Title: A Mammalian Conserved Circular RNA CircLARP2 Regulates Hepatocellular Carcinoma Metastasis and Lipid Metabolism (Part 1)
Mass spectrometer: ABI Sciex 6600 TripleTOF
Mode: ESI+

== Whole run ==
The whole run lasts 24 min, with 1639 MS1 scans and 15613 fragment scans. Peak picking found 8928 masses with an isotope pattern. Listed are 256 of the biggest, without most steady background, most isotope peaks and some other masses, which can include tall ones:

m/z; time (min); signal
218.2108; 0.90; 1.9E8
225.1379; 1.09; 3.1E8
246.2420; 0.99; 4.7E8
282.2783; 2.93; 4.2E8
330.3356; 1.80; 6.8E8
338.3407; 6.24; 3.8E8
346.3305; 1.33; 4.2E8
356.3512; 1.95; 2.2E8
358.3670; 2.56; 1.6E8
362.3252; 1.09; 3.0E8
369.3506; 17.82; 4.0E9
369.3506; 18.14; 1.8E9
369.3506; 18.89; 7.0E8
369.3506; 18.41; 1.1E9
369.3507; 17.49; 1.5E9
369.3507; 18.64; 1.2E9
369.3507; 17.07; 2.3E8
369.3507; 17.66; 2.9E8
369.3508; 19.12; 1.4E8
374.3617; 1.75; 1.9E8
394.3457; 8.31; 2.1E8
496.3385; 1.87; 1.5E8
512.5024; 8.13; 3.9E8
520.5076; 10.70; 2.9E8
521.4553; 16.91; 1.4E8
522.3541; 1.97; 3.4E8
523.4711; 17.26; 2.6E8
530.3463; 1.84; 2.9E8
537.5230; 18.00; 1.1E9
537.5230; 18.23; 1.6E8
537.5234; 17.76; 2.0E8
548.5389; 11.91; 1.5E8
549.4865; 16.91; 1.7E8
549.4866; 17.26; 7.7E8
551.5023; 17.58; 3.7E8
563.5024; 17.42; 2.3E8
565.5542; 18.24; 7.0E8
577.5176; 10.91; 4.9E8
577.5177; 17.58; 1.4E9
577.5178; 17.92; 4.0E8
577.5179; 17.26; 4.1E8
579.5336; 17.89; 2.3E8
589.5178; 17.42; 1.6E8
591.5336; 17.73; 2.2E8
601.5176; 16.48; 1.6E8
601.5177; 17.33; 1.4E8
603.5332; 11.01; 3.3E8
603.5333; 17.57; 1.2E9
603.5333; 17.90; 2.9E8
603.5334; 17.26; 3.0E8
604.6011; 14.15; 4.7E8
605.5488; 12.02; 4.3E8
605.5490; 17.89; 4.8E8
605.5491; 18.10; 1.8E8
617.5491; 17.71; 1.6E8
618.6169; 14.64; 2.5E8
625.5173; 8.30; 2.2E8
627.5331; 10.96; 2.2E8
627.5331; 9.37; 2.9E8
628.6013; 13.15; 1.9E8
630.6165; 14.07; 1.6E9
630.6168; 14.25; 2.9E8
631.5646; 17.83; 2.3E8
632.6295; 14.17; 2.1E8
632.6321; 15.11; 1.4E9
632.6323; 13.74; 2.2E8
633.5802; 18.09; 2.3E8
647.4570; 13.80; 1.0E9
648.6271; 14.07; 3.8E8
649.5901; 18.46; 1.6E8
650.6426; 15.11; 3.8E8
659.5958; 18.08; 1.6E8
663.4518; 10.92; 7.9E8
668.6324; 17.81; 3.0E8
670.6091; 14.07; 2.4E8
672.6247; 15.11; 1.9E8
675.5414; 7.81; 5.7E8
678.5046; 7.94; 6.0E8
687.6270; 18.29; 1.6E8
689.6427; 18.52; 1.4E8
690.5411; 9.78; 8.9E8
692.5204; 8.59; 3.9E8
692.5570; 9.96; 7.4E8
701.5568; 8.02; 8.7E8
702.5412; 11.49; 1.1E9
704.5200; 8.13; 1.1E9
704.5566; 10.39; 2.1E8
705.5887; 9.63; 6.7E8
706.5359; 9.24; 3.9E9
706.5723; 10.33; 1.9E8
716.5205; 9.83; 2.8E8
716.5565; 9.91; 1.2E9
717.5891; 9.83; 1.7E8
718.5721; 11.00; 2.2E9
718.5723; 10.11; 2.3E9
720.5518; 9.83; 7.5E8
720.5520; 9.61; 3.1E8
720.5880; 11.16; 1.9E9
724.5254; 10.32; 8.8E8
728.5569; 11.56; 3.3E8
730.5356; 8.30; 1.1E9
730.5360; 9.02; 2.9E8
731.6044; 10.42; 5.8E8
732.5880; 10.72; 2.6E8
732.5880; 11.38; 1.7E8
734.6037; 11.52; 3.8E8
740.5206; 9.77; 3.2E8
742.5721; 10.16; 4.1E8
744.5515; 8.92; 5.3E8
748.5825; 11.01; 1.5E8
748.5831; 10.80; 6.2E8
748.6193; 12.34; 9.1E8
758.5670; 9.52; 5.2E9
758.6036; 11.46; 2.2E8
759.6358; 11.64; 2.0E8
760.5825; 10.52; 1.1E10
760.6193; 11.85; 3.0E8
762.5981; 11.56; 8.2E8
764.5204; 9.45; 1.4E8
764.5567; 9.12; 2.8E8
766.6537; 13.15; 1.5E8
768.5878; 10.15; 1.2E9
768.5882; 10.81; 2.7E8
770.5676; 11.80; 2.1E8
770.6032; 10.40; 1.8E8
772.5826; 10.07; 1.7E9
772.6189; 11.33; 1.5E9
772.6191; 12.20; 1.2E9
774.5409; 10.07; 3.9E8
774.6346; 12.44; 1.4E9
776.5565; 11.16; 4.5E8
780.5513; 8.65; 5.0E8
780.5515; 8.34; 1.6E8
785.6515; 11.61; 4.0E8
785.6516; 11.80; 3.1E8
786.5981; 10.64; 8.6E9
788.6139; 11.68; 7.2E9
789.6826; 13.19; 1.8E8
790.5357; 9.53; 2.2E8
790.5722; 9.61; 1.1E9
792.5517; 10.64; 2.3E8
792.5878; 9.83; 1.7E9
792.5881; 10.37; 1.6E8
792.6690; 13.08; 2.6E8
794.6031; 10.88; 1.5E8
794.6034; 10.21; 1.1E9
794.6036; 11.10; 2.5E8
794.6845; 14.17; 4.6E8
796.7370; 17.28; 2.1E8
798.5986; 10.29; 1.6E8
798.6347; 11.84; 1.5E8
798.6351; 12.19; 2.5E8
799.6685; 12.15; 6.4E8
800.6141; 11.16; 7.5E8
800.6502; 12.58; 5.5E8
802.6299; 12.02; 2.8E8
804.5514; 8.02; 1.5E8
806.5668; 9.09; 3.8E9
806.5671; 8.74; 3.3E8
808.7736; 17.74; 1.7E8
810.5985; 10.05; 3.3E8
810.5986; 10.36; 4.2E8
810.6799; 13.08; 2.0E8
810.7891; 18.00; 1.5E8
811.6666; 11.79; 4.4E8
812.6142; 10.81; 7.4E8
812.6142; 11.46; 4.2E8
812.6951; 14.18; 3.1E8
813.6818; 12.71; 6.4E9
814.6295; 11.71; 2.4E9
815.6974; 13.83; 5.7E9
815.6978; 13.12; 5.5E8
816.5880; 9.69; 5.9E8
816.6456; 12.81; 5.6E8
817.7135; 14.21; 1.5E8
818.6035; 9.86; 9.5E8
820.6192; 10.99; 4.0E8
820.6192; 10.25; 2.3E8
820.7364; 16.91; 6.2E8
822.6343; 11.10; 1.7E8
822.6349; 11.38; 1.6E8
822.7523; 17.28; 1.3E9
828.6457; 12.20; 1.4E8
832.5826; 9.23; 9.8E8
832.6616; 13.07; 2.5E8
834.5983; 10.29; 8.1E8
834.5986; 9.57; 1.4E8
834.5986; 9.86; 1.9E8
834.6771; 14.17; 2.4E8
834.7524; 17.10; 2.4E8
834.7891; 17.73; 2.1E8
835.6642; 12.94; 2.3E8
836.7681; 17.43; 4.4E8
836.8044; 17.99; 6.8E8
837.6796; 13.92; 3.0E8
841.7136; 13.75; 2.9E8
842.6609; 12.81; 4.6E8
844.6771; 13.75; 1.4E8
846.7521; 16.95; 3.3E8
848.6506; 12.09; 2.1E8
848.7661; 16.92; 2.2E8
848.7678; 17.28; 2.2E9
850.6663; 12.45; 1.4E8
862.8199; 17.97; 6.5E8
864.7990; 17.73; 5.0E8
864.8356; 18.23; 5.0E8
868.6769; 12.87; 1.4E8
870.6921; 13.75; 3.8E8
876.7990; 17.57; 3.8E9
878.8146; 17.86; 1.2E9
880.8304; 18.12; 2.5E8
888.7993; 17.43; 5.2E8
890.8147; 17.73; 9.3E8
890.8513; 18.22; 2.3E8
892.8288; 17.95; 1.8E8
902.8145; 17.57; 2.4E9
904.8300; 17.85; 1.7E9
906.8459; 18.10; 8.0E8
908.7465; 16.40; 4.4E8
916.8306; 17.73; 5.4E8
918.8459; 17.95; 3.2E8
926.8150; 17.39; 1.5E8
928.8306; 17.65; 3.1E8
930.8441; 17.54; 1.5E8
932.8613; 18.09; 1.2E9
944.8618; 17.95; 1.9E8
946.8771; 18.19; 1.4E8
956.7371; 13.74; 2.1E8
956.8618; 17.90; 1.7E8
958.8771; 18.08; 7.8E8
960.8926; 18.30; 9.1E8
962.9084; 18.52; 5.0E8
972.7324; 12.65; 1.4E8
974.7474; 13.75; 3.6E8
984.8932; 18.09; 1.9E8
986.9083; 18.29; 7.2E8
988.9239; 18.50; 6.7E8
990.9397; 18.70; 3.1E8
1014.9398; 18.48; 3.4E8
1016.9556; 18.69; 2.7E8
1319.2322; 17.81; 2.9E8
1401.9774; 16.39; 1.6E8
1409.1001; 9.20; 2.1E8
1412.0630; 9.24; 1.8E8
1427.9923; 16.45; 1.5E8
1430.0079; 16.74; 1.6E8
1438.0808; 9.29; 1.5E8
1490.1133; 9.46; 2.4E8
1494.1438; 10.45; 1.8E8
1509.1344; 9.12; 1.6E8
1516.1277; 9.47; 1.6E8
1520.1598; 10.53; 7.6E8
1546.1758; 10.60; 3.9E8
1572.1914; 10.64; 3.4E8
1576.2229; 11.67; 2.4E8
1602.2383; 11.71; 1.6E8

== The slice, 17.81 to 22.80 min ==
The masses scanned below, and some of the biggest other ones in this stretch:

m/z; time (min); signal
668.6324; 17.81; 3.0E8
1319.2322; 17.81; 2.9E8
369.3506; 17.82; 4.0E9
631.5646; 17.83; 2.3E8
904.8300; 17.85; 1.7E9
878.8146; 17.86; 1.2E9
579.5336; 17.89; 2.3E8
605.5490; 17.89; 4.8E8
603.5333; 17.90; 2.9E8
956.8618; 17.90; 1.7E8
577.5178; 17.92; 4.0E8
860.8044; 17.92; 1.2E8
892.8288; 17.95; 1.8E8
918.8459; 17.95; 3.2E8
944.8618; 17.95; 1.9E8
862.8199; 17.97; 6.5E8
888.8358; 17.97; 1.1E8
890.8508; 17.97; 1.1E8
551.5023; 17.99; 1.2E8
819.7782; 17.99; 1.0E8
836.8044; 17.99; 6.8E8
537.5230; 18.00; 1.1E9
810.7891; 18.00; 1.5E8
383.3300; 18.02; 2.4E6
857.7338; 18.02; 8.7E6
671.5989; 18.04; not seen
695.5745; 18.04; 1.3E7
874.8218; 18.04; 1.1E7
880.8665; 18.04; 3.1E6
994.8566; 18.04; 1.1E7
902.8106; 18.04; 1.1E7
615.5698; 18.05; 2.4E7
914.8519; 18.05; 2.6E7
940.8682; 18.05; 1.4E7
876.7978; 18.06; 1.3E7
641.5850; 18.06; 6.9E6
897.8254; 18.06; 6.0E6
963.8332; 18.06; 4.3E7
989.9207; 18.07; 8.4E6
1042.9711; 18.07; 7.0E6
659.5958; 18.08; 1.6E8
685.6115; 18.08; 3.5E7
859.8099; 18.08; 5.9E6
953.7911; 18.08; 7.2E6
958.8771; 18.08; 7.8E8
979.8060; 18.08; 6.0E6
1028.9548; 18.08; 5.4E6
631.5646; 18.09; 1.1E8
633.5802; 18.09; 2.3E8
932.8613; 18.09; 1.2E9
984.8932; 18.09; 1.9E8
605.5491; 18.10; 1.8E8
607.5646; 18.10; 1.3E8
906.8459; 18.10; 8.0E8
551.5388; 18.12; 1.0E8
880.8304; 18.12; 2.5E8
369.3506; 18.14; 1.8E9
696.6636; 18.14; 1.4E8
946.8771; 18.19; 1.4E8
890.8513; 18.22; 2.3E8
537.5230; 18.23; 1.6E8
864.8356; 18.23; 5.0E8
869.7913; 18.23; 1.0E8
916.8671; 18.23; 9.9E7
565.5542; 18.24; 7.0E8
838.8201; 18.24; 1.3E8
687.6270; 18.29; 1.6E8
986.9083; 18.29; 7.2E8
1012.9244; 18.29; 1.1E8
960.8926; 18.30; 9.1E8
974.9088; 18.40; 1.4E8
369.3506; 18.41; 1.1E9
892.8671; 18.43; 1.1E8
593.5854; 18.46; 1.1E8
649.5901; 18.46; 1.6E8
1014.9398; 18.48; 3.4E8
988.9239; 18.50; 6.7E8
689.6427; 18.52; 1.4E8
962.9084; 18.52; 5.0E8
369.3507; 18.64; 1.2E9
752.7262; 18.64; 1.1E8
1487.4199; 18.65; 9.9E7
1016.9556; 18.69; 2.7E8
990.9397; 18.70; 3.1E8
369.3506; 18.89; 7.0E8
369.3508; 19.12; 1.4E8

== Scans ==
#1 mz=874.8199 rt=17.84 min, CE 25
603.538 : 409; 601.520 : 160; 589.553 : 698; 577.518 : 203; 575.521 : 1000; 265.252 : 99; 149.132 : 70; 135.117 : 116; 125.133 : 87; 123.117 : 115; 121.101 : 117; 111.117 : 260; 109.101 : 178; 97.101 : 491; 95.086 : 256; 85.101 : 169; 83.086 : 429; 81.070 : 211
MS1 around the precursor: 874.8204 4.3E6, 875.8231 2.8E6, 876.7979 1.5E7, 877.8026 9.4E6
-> Ion formula probably C56H108NO5+. This scan alone may not settle the call.
Peaks: 81.070: C6H9+; 83.086: C6H11+; 85.101: C6H13+; 95.086: C7H11+; 97.101: C7H13+; 109.101: C8H13+; 111.117: C8H15+; 121.101: C9H13+; 123.117: C9H15+; 125.133: C9H17+; 135.117: C10H15+; 149.132: C11H17+; 265.252: C18H33O+; 577.518: C37H69O4+

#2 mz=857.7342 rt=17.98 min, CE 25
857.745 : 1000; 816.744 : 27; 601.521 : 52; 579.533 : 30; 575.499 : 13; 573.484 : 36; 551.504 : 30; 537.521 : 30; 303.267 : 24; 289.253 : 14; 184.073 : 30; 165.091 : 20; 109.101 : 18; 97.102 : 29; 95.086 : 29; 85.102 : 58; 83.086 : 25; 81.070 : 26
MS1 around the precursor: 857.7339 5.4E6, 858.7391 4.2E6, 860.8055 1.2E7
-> By mass alone: 109.101 C8H13+, 97.102 C7H13+, 95.086 C7H11+, 85.102 C6H13+, 83.086 C6H11+, 81.070 C6H9+.

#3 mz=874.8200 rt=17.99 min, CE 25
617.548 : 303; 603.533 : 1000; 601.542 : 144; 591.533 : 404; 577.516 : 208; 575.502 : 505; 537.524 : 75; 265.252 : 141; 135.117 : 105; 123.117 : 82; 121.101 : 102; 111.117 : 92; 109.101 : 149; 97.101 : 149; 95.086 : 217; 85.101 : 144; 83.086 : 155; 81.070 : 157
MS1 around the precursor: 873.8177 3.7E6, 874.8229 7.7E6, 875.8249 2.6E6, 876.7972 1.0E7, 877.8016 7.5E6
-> Ion formula probably C56H108NO5+.
Peaks: 81.070: C6H9+; 83.086: C6H11+; 85.101: C6H13+; 95.086: C7H11+; 97.101: C7H13+; 109.101: C8H13+; 111.117: C8H15+; 121.101: C9H13+; 123.117: C9H15+; 135.117: C10H15+; 265.252: C18H33O+; 537.524: C35H69O3+; 591.533: C38H71O4+; 601.542: C39H71NO3+•; 603.533: C39H71O4+

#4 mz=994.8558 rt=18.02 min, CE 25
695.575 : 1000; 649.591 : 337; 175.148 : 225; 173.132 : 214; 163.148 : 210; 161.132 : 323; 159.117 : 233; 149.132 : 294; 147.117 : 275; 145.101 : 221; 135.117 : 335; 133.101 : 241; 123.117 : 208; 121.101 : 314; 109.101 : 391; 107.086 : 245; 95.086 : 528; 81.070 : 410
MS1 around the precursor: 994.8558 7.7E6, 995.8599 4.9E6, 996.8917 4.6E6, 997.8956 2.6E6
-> By mass alone: 173.132 C13H17+, 163.148 C12H19+, 161.132 C12H17+, 159.117 C12H15+, 149.132 C11H17+, 147.117 C11H15+, 145.101 C11H13+, 135.117 C10H15+, 133.101 C10H13+, 123.117 C9H15+, 121.101 C9H13+, 109.101 C8H13+, 107.086 C8H11+, 95.086 C7H11+, 81.070 C6H9+.

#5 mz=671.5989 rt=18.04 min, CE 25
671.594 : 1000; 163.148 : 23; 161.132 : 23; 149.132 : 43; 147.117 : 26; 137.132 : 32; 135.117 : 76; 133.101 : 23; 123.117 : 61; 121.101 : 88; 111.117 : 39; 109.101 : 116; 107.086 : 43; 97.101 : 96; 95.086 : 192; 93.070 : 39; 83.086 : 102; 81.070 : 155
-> Ion formula probably C44H79O4+.
Peaks: 81.070: C6H9+; 83.086: C6H11+; 93.070: C7H9+; 95.086: C7H11+; 97.101: C7H13+; 107.086: C8H11+; 109.101: C8H13+; 111.117: C8H15+; 121.101: C9H13+; 123.117: C9H15+; 133.101: C10H13+; 135.117: C10H15+; 137.132: C10H17+; 147.117: C11H15+; 149.132: C11H17+; 161.132: C12H17+; 163.148: C12H19+; 671.594: precursor

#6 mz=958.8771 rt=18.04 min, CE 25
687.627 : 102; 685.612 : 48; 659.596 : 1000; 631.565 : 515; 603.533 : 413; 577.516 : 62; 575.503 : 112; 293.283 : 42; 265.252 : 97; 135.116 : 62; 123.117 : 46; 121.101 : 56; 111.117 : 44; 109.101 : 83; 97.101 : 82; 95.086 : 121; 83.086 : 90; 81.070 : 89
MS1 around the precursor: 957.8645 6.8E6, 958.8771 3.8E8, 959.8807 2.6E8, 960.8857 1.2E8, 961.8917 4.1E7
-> triacylglycerol; TG 58:3; C61H112O6; [M+NH4]+.
Peaks: 81.070: C6H9+; 83.086: C6H11+; 95.086: C7H11+; 97.101: C7H13+; 109.101: C8H13+; 111.117: C8H15+; 121.101: C9H13+; 123.117: C9H15+; 135.116: C10H15+; 265.252: C18H33O+; 575.503: C37H67O4+; 603.533: C39H71O4+; 631.565: C41H75O4+; 659.596: C43H79O4+; 685.612: C45H81O4+; 687.627: C45H83O4+

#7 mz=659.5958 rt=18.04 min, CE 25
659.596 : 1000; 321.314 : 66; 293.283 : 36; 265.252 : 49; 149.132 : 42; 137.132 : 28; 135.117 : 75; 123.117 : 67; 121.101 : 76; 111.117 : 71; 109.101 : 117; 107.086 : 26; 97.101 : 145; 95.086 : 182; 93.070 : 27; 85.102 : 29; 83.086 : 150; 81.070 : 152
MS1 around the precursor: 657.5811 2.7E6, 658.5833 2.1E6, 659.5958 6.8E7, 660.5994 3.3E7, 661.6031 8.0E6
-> Appears at about the same time as scan 6, whose fragments include this mass, so it may be a piece broken off in the ion source. Going by this scan only: Ion formula C43H79O4+; adduct and structure open. Class: Glycerolipids.
Peaks: 81.070: C6H9+; 83.086: C6H11+; 85.102: C6H13+; 93.070: C7H9+; 95.086: C7H11+; 97.101: C7H13+; 107.086: C8H11+; 109.101: C8H13+; 111.117: C8H15+; 121.101: C9H13+; 123.117: C9H15+; 135.117: C10H15+; 137.132: C10H17+; 149.132: C11H17+; 265.252: C18H33O+; 321.314: C22H41O+; 659.596: precursor

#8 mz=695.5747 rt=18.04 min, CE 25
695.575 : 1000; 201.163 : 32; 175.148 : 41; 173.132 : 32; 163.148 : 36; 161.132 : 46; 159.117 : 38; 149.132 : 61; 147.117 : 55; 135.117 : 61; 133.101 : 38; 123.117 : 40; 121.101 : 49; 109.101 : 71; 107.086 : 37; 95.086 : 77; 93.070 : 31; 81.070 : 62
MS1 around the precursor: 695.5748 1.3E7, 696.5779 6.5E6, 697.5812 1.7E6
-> Formula candidates: C49H75O2+, score 0.83. Top candidate: [M+H]+ of C49H74O2. Under C49H75O2+: fragment formulas: 201.163 C15H21+, 175.148 C13H19+, 173.132 C13H17+, 163.148 C12H19+, 161.132 C12H17+, 159.117 C12H15+, 149.132 C11H17+, 147.117 C11H15+, 135.117 C10H15+, 133.101 C10H13+, 123.117 C9H15+, 121.101 C9H13+, 109.101 C8H13+, 107.086 C8H11+, 95.086 C7H11+, 93.070 C7H9+, 81.070 C6H9+.

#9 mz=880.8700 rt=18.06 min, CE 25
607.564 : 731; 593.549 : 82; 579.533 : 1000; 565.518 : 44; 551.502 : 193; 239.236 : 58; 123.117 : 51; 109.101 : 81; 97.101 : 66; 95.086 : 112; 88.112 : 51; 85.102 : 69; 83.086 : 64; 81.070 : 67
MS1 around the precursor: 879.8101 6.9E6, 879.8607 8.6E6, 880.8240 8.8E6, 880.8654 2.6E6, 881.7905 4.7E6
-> Ion formula C56H114NO5+; adduct and structure open. Some main peaks are unassigned, so the spectrum may be mixed. The spectrum may be mixed.

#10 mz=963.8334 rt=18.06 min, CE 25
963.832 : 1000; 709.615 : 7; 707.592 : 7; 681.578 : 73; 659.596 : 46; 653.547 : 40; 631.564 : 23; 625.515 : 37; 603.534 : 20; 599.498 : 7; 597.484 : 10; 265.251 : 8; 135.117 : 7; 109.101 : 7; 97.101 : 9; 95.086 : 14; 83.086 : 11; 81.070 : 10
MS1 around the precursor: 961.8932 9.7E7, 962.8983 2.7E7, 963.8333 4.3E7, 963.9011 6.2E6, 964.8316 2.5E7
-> Elutes with scan 6, and the two masses fit one molecule, C61H112O6, as [M+NH4]+ there and [M+Na]+ here. That would make the ion C61H112NaO6+.
Peaks: 81.070: C6H9+; 83.086: C6H11+; 95.086: C7H11+; 97.101: C7H13+; 109.101: C8H13+; 135.117: C10H15+; 625.515: C39H70NaO4+; 631.564: C39H76NaO4+; 653.547: C41H74NaO4+; 681.578: C43H78NaO4+; 709.615: C47H81O4+; 963.832: precursor

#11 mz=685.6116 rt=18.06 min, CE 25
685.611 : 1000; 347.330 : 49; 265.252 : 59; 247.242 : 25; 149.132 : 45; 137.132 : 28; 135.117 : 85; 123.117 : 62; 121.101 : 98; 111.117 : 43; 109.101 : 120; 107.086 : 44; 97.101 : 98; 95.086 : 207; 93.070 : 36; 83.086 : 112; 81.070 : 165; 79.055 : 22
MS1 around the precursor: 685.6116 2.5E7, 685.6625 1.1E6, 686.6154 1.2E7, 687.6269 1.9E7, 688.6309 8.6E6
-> Ion formula C45H81O4+; adduct and structure open. Class: Glycerolipids.
Peaks: 79.055: C6H7+; 81.070: C6H9+; 83.086: C6H11+; 93.070: C7H9+; 95.086: C7H11+; 97.101: C7H13+; 107.086: C8H11+; 109.101: C8H13+; 111.117: C8H15+; 121.101: C9H13+; 123.117: C9H15+; 135.117: C10H15+; 137.132: C10H17+; 149.132: C11H17+; 247.242: C18H31+; 265.252: C18H33O+; 347.330: C24H43O+; 685.611: precursor

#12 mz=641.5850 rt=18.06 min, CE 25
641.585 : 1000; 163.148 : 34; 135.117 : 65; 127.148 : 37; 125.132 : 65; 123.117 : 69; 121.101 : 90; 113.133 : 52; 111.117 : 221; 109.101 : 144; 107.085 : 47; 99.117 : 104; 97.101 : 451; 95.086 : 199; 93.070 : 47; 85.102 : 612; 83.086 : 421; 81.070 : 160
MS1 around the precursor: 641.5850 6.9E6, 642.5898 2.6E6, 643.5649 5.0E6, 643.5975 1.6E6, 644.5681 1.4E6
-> Formula only (level 4): ion C43H77O3+; adduct uncertain.
Peaks: 81.070: C6H9+; 83.086: C6H11+; 85.102: C6H13+; 93.070: C7H9+; 95.086: C7H11+; 97.101: C7H13+; 99.117: C7H15+; 107.085: C8H11+; 109.101: C8H13+; 111.117: C8H15+; 113.133: C8H17+; 121.101: C9H13+; 123.117: C9H15+; 125.132: C9H17+; 127.148: C9H19+; 135.117: C10H15+; 163.148: C12H19+; 641.585: precursor

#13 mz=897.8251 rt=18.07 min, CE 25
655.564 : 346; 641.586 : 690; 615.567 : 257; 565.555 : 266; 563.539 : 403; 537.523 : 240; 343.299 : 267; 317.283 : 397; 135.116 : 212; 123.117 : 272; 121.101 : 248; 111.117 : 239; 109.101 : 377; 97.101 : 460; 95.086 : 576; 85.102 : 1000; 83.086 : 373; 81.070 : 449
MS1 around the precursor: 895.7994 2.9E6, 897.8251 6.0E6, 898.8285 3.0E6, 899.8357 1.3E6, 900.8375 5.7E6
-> Ion formula probably C59H109O5+. This ion alone may not settle the call.
Peaks: 81.070: C6H9+; 83.086: C6H11+; 85.102: C6H13+; 95.086: C7H11+; 97.101: C7H13+; 109.101: C8H13+; 111.117: C8H15+; 121.101: C9H13+; 123.117: C9H15+; 135.116: C10H15+; 317.283: C22H37O+; 343.299: C24H39O+; 537.523: C35H69O3+; 563.539: C37H71O3+; 565.555: C37H73O3+; 641.586: C43H77O3+

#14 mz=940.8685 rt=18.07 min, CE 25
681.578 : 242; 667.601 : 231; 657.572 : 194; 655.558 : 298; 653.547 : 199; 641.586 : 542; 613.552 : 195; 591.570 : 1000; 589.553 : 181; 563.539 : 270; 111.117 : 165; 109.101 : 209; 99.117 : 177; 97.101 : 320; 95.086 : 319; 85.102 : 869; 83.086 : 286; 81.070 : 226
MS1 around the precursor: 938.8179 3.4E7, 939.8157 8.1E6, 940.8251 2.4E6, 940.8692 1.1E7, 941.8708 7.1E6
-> Ion formula probably C61H114NO5+.
Peaks: 81.070: C6H9+; 83.086: C6H11+; 85.102: C6H13+; 95.086: C7H11+; 97.101: C7H13+; 99.117: C7H15+; 109.101: C8H13+; 111.117: C8H15+; 563.539: C37H71O3+; 591.570: C39H75O3+; 641.586: C43H77O3+; 667.601: C45H79O3+

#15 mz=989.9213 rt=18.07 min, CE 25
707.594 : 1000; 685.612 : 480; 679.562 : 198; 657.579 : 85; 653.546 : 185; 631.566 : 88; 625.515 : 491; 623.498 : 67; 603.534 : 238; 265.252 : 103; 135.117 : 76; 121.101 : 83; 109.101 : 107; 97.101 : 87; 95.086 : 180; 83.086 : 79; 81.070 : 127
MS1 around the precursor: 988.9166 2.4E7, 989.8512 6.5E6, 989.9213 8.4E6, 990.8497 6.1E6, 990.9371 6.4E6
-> By mass alone: 135.117 C10H15+, 121.101 C9H13+, 109.101 C8H13+, 97.101 C7H13+, 95.086 C7H11+, 83.086 C6H11+, 81.070 C6H9+.

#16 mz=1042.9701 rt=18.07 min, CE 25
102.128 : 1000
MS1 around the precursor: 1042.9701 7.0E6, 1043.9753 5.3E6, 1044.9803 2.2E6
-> Ion formula C67H128NO6+; adduct and structure open. Class: Glycerolipids.

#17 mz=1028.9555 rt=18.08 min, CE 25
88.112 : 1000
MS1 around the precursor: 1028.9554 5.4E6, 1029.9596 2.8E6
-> Ion formula probably C66H126NO6+. Class: Glycerolipids.

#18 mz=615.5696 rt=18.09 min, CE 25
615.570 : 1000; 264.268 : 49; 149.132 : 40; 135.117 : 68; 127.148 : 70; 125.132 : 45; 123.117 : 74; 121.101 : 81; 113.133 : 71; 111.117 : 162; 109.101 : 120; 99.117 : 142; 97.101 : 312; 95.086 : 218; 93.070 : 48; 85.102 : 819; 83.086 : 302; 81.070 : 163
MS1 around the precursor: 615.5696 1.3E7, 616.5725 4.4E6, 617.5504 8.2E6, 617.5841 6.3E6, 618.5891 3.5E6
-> Ion formula probably C41H75O3+.
Peaks: 81.070: C6H9+; 83.086: C6H11+; 85.102: C6H13+; 93.070: C7H9+; 95.086: C7H11+; 97.101: C7H13+; 99.117: C7H15+; 109.101: C8H13+; 111.117: C8H15+; 113.133: C8H17+; 121.101: C9H13+; 123.117: C9H15+; 125.132: C9H17+; 127.148: C9H19+; 135.117: C10H15+; 149.132: C11H17+; 615.570: precursor

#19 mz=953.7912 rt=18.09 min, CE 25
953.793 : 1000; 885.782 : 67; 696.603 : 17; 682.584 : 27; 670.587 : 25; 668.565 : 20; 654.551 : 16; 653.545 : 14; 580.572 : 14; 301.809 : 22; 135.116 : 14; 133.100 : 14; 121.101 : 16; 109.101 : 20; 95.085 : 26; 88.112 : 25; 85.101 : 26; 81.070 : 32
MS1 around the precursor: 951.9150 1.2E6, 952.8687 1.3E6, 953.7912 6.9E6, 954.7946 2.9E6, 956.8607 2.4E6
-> Ion formula C59H110KO6+; adduct and structure open. This ion alone may not settle the call.

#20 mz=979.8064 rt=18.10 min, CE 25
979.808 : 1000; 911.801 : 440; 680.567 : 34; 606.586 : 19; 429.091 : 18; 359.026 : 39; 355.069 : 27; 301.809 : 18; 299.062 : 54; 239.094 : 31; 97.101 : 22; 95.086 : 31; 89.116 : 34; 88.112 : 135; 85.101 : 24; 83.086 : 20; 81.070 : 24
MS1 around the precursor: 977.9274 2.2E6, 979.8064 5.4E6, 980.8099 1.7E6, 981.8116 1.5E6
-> Appears at about the same time as scan 6, and the two masses fit one molecule, C61H112O6, as [M+NH4]+ there and [M+K]+ here. The ion is then C61H112KO6+.

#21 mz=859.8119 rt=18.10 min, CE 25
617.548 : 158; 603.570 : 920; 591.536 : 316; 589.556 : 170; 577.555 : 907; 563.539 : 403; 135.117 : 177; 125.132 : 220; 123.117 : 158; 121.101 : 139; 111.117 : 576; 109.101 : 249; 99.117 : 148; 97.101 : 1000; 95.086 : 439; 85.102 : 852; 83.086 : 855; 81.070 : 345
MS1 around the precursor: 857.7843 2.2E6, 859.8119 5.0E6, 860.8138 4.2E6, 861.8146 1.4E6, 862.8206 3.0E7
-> Ion formula probably C56H107O5+.
Peaks: 81.070: C6H9+; 83.086: C6H11+; 85.102: C6H13+; 95.086: C7H11+; 97.101: C7H13+; 99.117: C7H15+; 109.101: C8H13+; 111.117: C8H15+; 121.101: C9H13+; 123.117: C9H15+; 125.132: C9H17+; 135.117: C10H15+; 563.539: C37H71O3+; 577.555: C38H73O3+; 589.556: C39H73O3+; 591.536: C38H71O4+; 603.570: C40H75O3+

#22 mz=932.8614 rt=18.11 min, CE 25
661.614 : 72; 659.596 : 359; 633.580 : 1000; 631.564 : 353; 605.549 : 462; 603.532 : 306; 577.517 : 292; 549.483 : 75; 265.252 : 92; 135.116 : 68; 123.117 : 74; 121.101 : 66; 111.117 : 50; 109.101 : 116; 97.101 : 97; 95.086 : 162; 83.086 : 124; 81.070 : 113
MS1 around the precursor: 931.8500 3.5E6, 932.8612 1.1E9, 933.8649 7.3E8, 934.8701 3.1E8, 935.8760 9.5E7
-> triacylglycerol; TG 56:2; C59H110O6; [M+NH4]+.
Peaks: 81.070: C6H9+; 83.086: C6H11+; 95.086: C7H11+; 97.101: C7H13+; 109.101: C8H13+; 111.117: C8H15+; 121.101: C9H13+; 123.117: C9H15+; 135.116: C10H15+; 265.252: C18H33O+; 605.549: C39H73O4+; 631.564: C41H75O4+; 633.580: C41H77O4+; 659.596: C43H79O4+; 661.614: C43H81O4+

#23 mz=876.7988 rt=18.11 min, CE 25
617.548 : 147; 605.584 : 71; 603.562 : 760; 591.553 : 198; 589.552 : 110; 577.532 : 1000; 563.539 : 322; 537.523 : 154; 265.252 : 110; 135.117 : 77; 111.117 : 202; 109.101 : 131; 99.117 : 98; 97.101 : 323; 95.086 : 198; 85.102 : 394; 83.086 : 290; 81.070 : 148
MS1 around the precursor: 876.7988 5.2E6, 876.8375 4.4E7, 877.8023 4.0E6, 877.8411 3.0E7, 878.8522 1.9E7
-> Ion formula probably C55H106NO6+. The spectrum may be mixed.

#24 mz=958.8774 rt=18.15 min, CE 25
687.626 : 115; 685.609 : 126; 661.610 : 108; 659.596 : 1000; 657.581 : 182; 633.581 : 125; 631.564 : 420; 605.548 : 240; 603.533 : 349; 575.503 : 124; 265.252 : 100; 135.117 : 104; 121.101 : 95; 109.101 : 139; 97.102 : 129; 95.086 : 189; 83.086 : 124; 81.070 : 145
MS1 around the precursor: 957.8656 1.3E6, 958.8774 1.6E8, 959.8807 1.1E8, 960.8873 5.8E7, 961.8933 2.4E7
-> triacylglycerol; TG 58:3; C61H112O6; [M+NH4]+.
Peaks: 81.070: C6H9+; 83.086: C6H11+; 95.086: C7H11+; 97.102: C7H13+; 109.101: C8H13+; 121.101: C9H13+; 135.117: C10H15+; 575.503: C37H67O4+; 633.581: C41H77O4+; 657.581: C43H77O4+; 659.596: C43H79O4+

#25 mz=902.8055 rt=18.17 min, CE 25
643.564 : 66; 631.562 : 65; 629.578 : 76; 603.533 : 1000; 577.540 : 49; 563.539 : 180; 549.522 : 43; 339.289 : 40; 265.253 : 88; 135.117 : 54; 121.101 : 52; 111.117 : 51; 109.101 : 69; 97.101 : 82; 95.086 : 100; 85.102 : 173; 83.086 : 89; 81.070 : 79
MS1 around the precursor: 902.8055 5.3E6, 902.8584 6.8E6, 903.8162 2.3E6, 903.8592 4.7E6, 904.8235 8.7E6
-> By mass alone: 135.117 C10H15+, 121.101 C9H13+, 111.117 C8H15+, 109.101 C8H13+, 97.101 C7H13+, 95.086 C7H11+, 85.102 C6H13+, 83.086 C6H11+, 81.070 C6H9+. The spectrum may be mixed.

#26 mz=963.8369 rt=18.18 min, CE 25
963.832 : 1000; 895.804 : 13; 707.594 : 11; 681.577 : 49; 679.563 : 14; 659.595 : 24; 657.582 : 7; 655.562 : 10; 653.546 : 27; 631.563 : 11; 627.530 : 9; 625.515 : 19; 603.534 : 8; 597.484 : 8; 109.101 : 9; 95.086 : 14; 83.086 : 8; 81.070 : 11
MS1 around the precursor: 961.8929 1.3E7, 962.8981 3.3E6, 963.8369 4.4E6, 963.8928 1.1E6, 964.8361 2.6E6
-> Comes out with scan 6, and together they fit one molecule, C61H112O6, as [M+NH4]+ there and [M+Na]+ here. The ion is then C61H112NaO6+.
Peaks: 81.070: C6H9+; 83.086: C6H11+; 95.086: C7H11+; 109.101: C8H13+; 597.484: C37H66NaO4+; 625.515: C39H70NaO4+; 631.563: C39H76NaO4+; 655.562: C41H76NaO4+; 657.582: C43H77O4+; 659.595: C41H80NaO4+; 679.563: C43H76NaO4+; 681.577: C43H78NaO4+; 707.594: C45H80NaO4+; 963.832: precursor

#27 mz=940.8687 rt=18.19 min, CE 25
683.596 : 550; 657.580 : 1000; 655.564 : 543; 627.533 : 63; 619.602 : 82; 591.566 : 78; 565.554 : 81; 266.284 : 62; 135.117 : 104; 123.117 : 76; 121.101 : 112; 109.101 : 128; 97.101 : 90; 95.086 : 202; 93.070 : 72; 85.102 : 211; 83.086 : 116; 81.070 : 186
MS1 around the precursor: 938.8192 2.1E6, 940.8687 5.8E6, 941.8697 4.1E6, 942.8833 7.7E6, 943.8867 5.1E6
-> Ion C61H114NO5+, likely [M+NH4]+ of C61H110O5; structure open. Class: Glycerolipids. This scan alone may not settle the call.
Peaks: 81.070: C6H9+; 83.086: C6H11+; 85.102: C6H13+; 93.070: C7H9+; 95.086: C7H11+; 97.101: C7H13+; 109.101: C8H13+; 121.101: C9H13+; 123.117: C9H15+; 135.117: C10H15+; 266.284: C18H36N+; 565.554: C37H73O3+; 619.602: C41H79O3+; 657.580: C43H77O4+; 683.596: C45H79O4+

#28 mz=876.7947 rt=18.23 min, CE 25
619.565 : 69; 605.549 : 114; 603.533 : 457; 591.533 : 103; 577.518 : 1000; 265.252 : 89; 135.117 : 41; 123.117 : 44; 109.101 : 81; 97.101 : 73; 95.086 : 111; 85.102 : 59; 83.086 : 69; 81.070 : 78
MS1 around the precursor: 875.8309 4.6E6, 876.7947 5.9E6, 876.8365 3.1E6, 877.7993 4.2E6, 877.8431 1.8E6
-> By mass alone: 109.101 C8H13+, 97.101 C7H13+, 95.086 C7H11+, 85.102 C6H13+, 83.086 C6H11+, 81.070 C6H9+.

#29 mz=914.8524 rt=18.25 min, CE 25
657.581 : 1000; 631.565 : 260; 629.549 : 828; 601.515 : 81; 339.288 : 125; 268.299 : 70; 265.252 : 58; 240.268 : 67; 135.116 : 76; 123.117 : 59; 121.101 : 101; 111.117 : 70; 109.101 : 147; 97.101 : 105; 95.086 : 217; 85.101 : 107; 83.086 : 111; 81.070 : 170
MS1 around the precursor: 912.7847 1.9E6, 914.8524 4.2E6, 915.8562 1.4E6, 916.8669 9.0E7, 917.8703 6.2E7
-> Ion formula probably C59H112NO5+.
Peaks: 81.070: C6H9+; 83.086: C6H11+; 85.101: C6H13+; 95.086: C7H11+; 97.101: C7H13+; 109.101: C8H13+; 111.117: C8H15+; 121.101: C9H13+; 123.117: C9H15+; 135.116: C10H15+; 240.268: C16H34N+; 265.252: C18H33O+; 268.299: C18H38N+; 629.549: C41H73O4+; 631.565: C41H75O4+; 657.581: C43H77O4+

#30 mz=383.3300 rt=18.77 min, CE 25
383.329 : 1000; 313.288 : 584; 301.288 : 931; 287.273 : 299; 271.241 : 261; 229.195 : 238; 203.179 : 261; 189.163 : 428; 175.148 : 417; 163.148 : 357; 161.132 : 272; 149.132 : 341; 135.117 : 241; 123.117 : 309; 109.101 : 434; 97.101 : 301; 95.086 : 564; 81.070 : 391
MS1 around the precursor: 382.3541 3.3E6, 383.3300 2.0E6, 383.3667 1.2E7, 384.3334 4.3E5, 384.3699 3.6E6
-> Ion formula C27H43O+; adduct and structure open.
Peaks: 81.070: C6H9+; 95.086: C7H11+; 97.101: C7H13+; 109.101: C8H13+; 123.117: C9H15+; 135.117: C10H15+; 149.132: C11H17+; 161.132: C12H17+; 163.148: C12H19+; 175.148: C13H19+; 189.163: C14H21+ (loss of C13H22O); 203.179: C15H23+ (loss of C12H20O); 229.195: C17H25+ (loss of C10H18O); 271.241: C20H31+ (loss of C7H12O); 287.273: C21H35+ (loss of C6H8O); 301.288: C22H37+ (loss of C5H6O); 313.288: C23H37+ (loss of C4H6O); 383.329: precursor

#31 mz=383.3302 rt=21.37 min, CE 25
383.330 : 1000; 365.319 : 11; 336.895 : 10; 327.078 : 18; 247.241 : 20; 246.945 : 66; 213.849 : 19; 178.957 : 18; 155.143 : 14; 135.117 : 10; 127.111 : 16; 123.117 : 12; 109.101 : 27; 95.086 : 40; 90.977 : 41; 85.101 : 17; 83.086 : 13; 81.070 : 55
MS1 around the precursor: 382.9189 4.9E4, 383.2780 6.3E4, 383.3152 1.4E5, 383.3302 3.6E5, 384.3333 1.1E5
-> Ion C27H43O+, likely [M+H]+ of C27H42O; structure open.
Peaks: 81.070: C6H9+; 83.086: C6H11+; 85.101: C6H13+; 95.086: C7H11+; 109.101: C8H13+; 123.117: C9H15+; 127.111: C8H15O+; 135.117: C10H15+; 155.143: C10H19O+; 247.241: C18H31+ (loss of C9H12O); 365.319: C27H41+ (loss of H2O); 383.330: precursor
Ranked candidates for C27H42O [M+H]+: 3,5-cholestadien-7-one, CC(C)CCCC(C)C1CCC2C3C(=O)C=C4C=CCCC4(C)C3CCC12C (24%); CC(C)CCCC(C)C1CCC2C3C(C=O)=C4C=CCCC4(C)C3CCC12C (9%); CC(C)CCCC(C)C1CCC2C3C=CC4=CC(O)C=CC4(C)C3CCC12C (8%); CC(C)CCCC(C)C1CCC2C3CC(=O)C4=CC=CCC4(C)C3CCC12C (4%); CC(C)CCCC(C)C1CCC2C3CC=C4C(=O)C=CCC4(C)C3CCC12C (3%); other (52%)

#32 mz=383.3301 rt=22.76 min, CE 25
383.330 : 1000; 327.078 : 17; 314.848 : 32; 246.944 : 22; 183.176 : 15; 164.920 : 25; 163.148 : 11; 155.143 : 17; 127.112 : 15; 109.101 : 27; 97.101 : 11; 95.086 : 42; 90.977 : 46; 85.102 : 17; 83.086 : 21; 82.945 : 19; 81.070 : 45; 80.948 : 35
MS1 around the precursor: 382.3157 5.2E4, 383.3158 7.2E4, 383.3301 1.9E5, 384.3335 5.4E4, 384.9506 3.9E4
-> Ion formula probably C27H43O+. The call may need more than this one scan.

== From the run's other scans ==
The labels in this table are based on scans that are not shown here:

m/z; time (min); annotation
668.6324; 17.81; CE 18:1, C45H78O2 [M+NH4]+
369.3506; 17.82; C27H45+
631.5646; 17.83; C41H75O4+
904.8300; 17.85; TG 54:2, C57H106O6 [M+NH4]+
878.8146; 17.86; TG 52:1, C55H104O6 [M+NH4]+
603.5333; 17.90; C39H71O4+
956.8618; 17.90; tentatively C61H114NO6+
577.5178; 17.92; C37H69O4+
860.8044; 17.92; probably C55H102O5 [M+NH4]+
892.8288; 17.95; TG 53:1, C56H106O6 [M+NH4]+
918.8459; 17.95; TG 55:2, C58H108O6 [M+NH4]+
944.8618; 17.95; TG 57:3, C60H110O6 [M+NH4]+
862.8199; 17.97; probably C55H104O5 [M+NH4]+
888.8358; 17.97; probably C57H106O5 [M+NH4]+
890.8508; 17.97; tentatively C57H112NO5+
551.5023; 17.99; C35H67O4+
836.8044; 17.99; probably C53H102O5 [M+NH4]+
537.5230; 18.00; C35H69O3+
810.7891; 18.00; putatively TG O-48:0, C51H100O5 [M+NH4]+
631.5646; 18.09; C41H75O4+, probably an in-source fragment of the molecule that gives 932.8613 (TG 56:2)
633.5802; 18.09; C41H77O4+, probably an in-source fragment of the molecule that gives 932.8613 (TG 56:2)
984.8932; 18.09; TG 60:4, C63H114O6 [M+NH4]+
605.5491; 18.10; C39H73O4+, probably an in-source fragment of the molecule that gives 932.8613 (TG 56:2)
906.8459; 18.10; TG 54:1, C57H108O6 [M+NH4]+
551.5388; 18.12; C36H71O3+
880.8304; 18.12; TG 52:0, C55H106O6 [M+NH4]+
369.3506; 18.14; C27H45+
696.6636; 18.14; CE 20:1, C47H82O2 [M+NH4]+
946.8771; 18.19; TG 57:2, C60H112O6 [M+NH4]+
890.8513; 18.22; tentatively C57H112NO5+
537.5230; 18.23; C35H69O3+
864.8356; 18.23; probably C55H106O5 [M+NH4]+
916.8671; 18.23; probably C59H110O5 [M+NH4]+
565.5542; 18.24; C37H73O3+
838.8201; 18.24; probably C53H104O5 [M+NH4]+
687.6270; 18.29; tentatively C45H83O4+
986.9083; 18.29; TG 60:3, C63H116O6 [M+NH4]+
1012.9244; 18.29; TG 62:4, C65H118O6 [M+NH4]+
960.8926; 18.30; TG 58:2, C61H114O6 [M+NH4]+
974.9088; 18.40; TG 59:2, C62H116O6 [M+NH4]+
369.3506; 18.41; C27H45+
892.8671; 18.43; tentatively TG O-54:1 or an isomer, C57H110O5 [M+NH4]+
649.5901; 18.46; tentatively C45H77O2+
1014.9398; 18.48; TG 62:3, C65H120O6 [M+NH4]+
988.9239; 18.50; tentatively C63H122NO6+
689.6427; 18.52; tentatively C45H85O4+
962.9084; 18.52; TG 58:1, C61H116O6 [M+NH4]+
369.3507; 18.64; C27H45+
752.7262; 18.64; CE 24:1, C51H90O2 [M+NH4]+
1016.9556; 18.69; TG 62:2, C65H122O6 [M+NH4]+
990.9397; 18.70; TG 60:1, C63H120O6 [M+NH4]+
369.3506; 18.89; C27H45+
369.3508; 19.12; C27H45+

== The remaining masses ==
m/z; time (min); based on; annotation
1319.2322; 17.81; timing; probably [2M+NH4]+ of the molecule that gives 668.6324 (CE 18:1)
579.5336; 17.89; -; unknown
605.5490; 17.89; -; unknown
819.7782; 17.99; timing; probably [M+H]+ of the molecule that gives 836.8044 (C53H102O5)
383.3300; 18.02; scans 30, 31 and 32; probably C27H42O [M+H]+
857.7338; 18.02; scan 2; unknown
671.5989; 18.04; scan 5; tentatively C44H79O4+ (not in the survey scan, so doubtful)
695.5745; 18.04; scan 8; unknown
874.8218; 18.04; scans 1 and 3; tentatively C56H108NO5+
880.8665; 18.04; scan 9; probably C56H114NO5+ (the spectrum may be mixed)
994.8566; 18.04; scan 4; unknown
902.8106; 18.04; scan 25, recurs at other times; unknown (perhaps background, or a peak's tail)
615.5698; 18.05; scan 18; tentatively C41H75O3+
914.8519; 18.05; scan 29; tentatively C59H112NO5+
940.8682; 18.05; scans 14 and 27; probably C61H110O5 [M+NH4]+
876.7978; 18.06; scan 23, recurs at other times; tentatively C55H106NO6+ (the spectrum may be mixed) (perhaps background, or a peak's tail)
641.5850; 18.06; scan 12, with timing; C43H77O3+, probably an in-source fragment of the molecule that gives 897.8254 (tentatively C59H109O5+)
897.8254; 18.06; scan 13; tentatively C59H109O5+
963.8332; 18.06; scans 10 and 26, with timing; probably [M+Na]+ of the molecule that gives 958.8771 (TG 58:3)
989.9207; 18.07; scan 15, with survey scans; probably an isotope peak of 986.9055
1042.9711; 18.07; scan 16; C67H128NO6+
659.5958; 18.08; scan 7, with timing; C43H79O4+, probably an in-source fragment of the molecule that gives 932.8613 (TG 56:2)
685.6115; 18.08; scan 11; C45H81O4+
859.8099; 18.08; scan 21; tentatively C56H107O5+
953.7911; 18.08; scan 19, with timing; probably [M+K]+ of the molecule that gives 932.8613 (TG 56:2)
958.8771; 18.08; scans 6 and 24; TG 58:3, C61H112O6 [M+NH4]+
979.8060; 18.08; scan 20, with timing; probably [M+K]+ of the molecule that gives 958.8771 (TG 58:3)
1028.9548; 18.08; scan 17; tentatively C66H126NO6+
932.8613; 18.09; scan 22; TG 56:2, C59H110O6 [M+NH4]+
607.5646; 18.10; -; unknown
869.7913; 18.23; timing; probably [M+Na]+ of the molecule that gives 864.8356 (C55H106O5)
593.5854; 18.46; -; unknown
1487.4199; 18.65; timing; probably [2M+NH4]+ of the molecule that gives 752.7262 (CE 24:1)

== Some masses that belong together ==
- At 17.81 min, 2 masses probably come from one molecule, CE 18:1 (C45H78O2): 668.6324 [M+NH4]+ and 1319.2322 [2M+NH4]+.
- At 17.99 min, 2 masses probably come from one molecule, C53H102O5: 836.8044 [M+NH4]+ and 819.7782 [M+H]+.
- At 18.08 min, 3 masses probably come from one molecule, TG 58:3 (C61H112O6): 958.8771 [M+NH4]+, 963.8332 [M+Na]+ and 979.8060 [M+K]+.
- At 18.09 min, 6 masses probably come from one molecule, TG 56:2 (C59H110O6): 932.8613 [M+NH4]+, 953.7911 [M+K]+, 605.5491 fragment, 631.5646 fragment, 633.5802 fragment and 659.5958 fragment.
- At 18.23 min, 2 masses probably come from one molecule, C55H106O5: 864.8356 [M+NH4]+ and 869.7913 [M+Na]+.
- At 18.64 min, 2 masses probably come from one molecule, CE 24:1 (C51H90O2): 752.7262 [M+NH4]+ and 1487.4199 [2M+NH4]+.